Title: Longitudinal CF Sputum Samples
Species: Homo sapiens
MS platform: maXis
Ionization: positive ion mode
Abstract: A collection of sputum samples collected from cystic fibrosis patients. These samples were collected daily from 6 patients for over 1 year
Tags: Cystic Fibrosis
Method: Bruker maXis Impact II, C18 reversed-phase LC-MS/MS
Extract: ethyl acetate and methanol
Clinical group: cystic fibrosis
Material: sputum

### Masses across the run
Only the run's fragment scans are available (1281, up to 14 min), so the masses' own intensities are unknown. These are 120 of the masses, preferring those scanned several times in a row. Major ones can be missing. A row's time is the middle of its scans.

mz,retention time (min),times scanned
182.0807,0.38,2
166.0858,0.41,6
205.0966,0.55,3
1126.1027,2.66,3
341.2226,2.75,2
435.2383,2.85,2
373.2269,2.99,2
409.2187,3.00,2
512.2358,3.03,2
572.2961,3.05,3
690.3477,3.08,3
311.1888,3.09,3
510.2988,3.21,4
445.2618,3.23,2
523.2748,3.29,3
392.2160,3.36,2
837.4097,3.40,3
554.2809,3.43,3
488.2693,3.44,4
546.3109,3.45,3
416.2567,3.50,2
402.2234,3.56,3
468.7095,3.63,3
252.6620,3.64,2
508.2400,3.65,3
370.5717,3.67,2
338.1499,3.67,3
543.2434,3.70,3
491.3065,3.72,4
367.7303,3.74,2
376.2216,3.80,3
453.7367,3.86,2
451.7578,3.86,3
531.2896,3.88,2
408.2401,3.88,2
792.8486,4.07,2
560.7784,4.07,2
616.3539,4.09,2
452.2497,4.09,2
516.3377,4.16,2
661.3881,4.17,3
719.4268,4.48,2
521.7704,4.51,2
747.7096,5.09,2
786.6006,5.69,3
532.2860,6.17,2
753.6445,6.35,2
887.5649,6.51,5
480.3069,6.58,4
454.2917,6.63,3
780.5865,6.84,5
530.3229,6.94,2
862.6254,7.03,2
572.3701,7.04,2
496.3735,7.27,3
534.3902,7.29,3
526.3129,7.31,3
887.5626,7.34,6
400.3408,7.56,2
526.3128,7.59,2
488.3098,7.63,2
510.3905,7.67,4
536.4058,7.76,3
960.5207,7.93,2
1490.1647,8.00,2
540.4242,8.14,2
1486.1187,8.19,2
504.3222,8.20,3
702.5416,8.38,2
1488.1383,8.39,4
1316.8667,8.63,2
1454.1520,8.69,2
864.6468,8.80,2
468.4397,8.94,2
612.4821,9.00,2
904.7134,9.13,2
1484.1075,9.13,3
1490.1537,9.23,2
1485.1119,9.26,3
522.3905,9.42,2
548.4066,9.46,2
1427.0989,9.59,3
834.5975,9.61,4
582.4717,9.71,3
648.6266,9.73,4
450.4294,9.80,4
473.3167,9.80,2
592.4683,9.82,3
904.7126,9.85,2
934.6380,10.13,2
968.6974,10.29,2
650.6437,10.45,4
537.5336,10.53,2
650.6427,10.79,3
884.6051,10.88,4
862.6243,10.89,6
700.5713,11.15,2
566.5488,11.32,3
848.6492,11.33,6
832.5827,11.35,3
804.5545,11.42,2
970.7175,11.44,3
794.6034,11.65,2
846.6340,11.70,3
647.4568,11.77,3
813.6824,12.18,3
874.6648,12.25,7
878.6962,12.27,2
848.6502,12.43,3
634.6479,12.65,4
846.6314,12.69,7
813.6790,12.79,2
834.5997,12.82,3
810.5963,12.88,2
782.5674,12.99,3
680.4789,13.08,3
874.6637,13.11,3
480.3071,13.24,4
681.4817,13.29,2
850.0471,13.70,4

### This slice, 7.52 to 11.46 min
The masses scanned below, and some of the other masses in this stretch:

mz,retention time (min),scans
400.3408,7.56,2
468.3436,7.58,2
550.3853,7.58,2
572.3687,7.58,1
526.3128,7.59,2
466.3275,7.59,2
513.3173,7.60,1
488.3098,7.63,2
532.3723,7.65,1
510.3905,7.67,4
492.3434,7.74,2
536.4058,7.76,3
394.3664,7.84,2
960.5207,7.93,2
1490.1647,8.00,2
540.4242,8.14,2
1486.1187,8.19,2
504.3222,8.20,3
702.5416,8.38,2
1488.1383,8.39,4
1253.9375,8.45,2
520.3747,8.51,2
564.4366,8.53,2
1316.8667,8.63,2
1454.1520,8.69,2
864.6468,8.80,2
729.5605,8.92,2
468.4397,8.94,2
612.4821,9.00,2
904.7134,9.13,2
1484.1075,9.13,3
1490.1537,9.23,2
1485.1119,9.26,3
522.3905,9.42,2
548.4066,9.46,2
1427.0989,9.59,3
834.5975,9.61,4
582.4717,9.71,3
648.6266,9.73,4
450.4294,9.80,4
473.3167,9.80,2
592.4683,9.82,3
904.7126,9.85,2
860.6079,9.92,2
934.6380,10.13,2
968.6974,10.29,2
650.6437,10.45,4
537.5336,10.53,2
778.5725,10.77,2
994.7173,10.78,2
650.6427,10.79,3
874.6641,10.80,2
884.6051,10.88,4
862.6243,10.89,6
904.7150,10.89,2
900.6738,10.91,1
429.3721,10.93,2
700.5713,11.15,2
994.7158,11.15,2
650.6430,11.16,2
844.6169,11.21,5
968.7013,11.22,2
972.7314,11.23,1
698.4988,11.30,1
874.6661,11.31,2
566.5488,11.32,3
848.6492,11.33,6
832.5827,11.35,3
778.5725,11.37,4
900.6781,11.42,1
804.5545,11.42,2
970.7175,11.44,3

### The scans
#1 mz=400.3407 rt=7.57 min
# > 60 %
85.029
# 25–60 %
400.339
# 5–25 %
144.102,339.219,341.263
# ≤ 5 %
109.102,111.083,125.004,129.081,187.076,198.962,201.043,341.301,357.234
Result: The ion is C23H46NO4+. A better scan would help confirm this. (p = 0.94)

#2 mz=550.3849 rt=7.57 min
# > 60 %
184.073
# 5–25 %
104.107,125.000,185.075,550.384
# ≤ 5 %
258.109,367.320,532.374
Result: [M+H]+ of LPC 20:1, C28H56NO7P (rule-based lipid annotation). Double-bond position and branching are not determined.

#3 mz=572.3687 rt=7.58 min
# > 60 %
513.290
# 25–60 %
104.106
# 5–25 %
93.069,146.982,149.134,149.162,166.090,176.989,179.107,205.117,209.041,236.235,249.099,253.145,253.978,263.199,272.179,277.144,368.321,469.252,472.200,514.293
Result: Appears at about the same time as scan 2, and together they fit one molecule, C28H56NO7P, as [M+H]+ there and [M+Na]+ here. That would make the ion C28H56NNaO7P+.

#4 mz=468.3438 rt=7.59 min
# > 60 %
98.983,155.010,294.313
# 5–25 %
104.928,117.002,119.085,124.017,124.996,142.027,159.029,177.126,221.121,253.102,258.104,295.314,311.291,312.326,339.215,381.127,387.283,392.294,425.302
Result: Ion formula probably C23H51NO6P+. (p = 0.83)

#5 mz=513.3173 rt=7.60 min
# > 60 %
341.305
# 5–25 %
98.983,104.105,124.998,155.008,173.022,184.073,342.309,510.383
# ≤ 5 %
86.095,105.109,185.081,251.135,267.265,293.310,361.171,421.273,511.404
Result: Likely the lipid LPG 18:0 (C24H49O9P, [M+H]+). A better scan would help confirm this. (p = 0.71)

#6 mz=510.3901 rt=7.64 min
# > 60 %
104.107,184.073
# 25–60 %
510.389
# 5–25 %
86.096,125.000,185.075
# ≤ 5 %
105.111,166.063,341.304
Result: Likely the lipid LPC O-18:0 (C26H56NO6P, [M+H]+). (p = 0.77)

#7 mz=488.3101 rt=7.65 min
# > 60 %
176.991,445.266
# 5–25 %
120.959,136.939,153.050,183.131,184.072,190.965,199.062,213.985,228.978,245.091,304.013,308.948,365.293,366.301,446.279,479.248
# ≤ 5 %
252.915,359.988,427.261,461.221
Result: A weak lead: LPE O-18:1, C23H48NO6P, [M+Na]+. (p = 0.65)

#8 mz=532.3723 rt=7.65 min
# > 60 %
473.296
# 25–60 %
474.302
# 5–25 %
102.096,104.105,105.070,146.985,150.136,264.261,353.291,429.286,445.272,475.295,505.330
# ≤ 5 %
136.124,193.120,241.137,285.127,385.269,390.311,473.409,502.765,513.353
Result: Elutes with scan 6, and together they fit one molecule, C26H56NO6P, as [M+H]+ there and [M+Na]+ here. So this ion is probably C26H56NNaO6P+.

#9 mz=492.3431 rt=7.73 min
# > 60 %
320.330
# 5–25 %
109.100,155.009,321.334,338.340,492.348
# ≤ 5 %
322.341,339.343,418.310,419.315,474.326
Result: A weak lead: LPE O-20:2, C25H50NO6P, [M+H]+. A better scan would help confirm this. (p = 0.55)

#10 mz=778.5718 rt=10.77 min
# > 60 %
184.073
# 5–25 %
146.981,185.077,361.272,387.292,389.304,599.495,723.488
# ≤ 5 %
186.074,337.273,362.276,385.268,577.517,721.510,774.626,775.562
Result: Ion C45H81NO7P+, likely [M+H]+ of C45H80NO7P; structure open. (p = 0.73)

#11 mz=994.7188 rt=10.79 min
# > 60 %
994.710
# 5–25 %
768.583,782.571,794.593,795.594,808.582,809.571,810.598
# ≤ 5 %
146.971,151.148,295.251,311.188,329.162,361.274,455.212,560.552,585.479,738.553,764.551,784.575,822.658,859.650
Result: Ion formula probably C54H101NNaO13+. (p = 0.88) Likely class: Sphingolipids. This ion alone may not settle the call.

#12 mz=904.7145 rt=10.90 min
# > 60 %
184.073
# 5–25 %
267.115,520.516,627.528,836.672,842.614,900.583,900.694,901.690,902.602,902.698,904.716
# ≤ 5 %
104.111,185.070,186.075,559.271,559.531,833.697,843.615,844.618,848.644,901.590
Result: Likely the lipid PC O-46:6 (C54H98NO7P, [M+H]+). (p = 0.75)

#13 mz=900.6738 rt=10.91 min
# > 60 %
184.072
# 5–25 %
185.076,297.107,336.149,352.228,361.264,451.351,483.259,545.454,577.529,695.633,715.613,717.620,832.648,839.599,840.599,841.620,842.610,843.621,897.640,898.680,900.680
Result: Ion formula probably C52H96NNaO7P+. This ion alone may not settle the call. (p = 0.61)

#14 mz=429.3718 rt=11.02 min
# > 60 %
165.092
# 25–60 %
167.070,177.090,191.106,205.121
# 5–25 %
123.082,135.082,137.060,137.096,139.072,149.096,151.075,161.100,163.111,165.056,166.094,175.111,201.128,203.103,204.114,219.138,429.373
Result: Ion formula probably C29H49O2+. (p = 0.58)

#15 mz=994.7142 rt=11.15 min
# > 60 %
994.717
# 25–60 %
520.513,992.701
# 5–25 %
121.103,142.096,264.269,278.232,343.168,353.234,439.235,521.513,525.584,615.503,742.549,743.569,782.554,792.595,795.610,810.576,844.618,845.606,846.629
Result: The ion is C54H101NNaO13+. This ion alone may not settle the call.

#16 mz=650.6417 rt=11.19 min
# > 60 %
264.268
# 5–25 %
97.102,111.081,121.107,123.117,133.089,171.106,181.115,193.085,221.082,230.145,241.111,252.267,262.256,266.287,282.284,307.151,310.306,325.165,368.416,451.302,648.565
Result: Ion C42H84NO3+, likely [M+H]+ of C42H83NO3; structure open. (p = 0.80) Likely class: Sphingolipids.

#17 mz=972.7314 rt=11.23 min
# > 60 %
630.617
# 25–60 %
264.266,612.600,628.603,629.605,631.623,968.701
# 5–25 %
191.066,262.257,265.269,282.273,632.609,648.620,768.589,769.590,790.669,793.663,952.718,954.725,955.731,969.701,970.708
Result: Likely the lipid Hex2Cer 42:2;O2 (C54H101NO13, [M+H]+). (p = 0.86)

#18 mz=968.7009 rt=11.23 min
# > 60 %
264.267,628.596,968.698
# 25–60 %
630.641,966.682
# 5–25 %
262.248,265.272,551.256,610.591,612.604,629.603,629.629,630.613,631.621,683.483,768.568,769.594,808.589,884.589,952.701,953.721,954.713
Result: A weak lead: Hex2Cer 42:4;O2, C54H97NO13, [M+H]+. (p = 0.58)

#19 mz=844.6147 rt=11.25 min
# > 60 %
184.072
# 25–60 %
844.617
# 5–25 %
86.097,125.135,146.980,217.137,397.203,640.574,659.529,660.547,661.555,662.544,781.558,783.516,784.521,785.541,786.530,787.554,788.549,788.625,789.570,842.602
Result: Losses from the precursor: C3H9N to 785.541. Ion formula probably C48H88NNaO7P+. (p = 0.86) Likely class: Glycerophospholipids. This ion alone may not settle the call.

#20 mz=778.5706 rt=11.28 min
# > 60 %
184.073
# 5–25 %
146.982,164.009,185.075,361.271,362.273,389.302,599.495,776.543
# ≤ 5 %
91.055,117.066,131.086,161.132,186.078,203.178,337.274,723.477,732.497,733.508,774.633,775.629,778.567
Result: Ion formula probably C45H81NO7P+.

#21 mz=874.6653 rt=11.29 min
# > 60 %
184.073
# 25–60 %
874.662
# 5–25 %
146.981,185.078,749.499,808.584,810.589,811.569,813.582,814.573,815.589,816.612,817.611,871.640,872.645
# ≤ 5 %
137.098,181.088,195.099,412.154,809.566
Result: Likely the lipid PC O-44:7 (C52H92NO7P, [M+H]+). (p = 0.75)

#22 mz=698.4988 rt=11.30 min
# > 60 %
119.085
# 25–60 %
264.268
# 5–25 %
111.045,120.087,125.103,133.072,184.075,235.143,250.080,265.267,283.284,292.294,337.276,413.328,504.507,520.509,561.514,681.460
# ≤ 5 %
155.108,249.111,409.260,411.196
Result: Ion formula probably C42H68NO7+. A better scan would help confirm this. (p = 0.74)

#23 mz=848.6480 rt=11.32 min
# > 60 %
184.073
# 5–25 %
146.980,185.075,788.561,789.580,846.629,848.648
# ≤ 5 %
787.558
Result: A weak lead: PC O-42:6, C50H90NO7P, [M+H]+. A better scan would help confirm this. (p = 0.69)

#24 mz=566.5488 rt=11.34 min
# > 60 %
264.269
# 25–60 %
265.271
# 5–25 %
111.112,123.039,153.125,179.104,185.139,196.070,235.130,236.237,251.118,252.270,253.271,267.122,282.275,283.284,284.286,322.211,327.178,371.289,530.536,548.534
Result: Likely the lipid Cer 36:1;O2 (C36H71NO3, [M+H]+). (p = 0.75)

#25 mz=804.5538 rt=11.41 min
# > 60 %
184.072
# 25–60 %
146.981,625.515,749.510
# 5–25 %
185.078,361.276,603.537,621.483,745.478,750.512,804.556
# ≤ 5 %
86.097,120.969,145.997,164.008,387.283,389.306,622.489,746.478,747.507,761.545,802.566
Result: Ion C46H79NO8P+, likely [M+H]+ of C46H78NO8P; structure open. A better scan would help confirm this. (p = 0.84)

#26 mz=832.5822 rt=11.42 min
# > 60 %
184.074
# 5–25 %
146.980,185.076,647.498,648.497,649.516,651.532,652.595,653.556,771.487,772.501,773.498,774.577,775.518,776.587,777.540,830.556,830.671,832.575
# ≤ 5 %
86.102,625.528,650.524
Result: The ion is C48H83NO8P+.

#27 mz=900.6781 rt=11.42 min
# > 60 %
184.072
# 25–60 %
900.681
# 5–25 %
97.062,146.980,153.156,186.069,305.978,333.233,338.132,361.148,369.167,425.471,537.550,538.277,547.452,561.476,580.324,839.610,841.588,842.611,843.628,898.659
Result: Ion formula probably C52H96NNaO7P+. This ion alone may not settle the call. (p = 0.82)

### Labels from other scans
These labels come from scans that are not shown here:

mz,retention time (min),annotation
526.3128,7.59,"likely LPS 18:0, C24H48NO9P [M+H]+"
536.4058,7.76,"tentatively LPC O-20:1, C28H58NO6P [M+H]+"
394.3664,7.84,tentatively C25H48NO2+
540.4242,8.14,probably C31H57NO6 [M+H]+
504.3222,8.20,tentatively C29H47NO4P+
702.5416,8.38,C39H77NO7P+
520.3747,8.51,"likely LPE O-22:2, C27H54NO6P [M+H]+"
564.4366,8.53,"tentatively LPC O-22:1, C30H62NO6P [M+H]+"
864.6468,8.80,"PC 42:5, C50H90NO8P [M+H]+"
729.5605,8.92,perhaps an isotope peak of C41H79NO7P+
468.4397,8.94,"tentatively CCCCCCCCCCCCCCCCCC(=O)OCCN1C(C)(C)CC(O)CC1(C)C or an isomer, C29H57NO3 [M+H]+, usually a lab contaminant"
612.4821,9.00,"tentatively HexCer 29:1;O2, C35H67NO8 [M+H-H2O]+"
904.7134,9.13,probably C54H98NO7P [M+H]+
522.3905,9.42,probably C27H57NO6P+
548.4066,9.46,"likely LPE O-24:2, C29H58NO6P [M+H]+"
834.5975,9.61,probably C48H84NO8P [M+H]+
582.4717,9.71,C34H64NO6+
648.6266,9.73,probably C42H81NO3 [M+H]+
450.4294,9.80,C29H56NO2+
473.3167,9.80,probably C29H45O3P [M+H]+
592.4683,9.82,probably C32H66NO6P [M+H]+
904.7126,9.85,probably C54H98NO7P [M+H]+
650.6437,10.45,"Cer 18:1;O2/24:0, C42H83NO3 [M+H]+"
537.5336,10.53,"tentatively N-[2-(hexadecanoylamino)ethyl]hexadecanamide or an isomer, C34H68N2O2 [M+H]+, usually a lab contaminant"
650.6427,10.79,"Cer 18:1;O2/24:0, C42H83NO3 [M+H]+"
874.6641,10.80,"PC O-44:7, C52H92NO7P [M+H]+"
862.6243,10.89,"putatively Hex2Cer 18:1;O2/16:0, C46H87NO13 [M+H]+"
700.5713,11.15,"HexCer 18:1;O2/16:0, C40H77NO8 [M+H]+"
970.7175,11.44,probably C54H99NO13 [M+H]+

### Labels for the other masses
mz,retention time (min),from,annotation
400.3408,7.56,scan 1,probably C23H46NO4+
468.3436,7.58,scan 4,tentatively C23H51NO6P+
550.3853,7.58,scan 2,"LPC 20:1, C28H56NO7P [M+H]+"
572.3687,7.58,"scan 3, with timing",probably [M+Na]+ of the molecule that gives 550.3853 (LPC 20:1)
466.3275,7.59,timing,probably [M+H]+ of the molecule that gives 488.3098 (tentatively LPE O-18:1)
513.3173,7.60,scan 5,"likely LPG 18:0, C24H49O9P [M+H]+"
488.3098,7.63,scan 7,"tentatively LPE O-18:1, C23H48NO6P [M+Na]+"
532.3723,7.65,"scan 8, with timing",probably [M+Na]+ of the molecule that gives 510.3905 (likely LPC O-18:0)
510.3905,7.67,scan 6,"likely LPC O-18:0, C26H56NO6P [M+H]+"
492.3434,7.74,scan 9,"tentatively LPE O-20:2, C25H50NO6P [M+H]+"
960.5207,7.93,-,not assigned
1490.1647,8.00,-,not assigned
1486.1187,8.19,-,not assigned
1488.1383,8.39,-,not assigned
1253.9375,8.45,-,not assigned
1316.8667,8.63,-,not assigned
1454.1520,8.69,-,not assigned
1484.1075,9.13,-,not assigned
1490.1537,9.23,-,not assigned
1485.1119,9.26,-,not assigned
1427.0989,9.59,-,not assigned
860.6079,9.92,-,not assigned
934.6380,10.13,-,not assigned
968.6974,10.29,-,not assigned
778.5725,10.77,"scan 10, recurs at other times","probably C45H80NO7P [M+H]+ (perhaps background, or a peak's tail)"
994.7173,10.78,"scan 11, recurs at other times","tentatively C54H101NNaO13+ (perhaps background, or a peak's tail)"
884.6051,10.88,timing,probably [M+Na]+ of the molecule that gives 862.6243 (putatively Hex2Cer 18:1;O2/16:0)
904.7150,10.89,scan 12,"likely PC O-46:6, C54H98NO7P [M+H]+"
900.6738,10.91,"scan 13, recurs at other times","tentatively C52H96NNaO7P+ (perhaps background, or a peak's tail)"
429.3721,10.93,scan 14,tentatively C29H49O2+
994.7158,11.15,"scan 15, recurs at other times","probably C54H101NNaO13+ (perhaps background, or a peak's tail)"
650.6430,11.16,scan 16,probably C42H83NO3 [M+H]+
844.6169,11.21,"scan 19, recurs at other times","tentatively C48H88NNaO7P+ (perhaps background, or a peak's tail)"
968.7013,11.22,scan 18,"tentatively Hex2Cer 42:4;O2, C54H97NO13 [M+H]+"
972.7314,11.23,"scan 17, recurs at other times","likely Hex2Cer 42:2;O2, C54H101NO13 [M+H]+ (perhaps background, or a peak's tail)"
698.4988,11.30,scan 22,tentatively C42H68NO7+
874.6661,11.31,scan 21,"likely PC O-44:7, C52H92NO7P [M+H]+"
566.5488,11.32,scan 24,"likely Cer 36:1;O2, C36H71NO3 [M+H]+"
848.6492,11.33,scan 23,"tentatively PC O-42:6, C50H90NO7P [M+H]+"
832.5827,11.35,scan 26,probably C48H83NO8P+
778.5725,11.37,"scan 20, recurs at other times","tentatively C45H81NO7P+ (perhaps background, or a peak's tail)"
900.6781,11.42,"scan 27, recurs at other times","tentatively C52H96NNaO7P+ (perhaps background, or a peak's tail)"
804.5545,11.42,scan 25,probably C46H78NO8P [M+H]+

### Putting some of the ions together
- At 7.58 min, 2 masses probably come from one molecule, LPC 20:1 (C28H56NO7P): 550.3853 [M+H]+ and 572.3687 [M+Na]+.
- At 7.63 min, 2 masses probably come from one molecule, tentatively LPE O-18:1 (C23H48NO6P): 488.3098 [M+Na]+ and 466.3275 [M+H]+.
- At 7.67 min, 2 masses probably come from one molecule, likely LPC O-18:0 (C26H56NO6P): 510.3905 [M+H]+ and 532.3723 [M+Na]+.
- At 10.89 min, 2 masses probably come from one molecule, putatively Hex2Cer 18:1;O2/16:0 (C46H87NO13): 862.6243 [M+H]+ and 884.6051 [M+Na]+.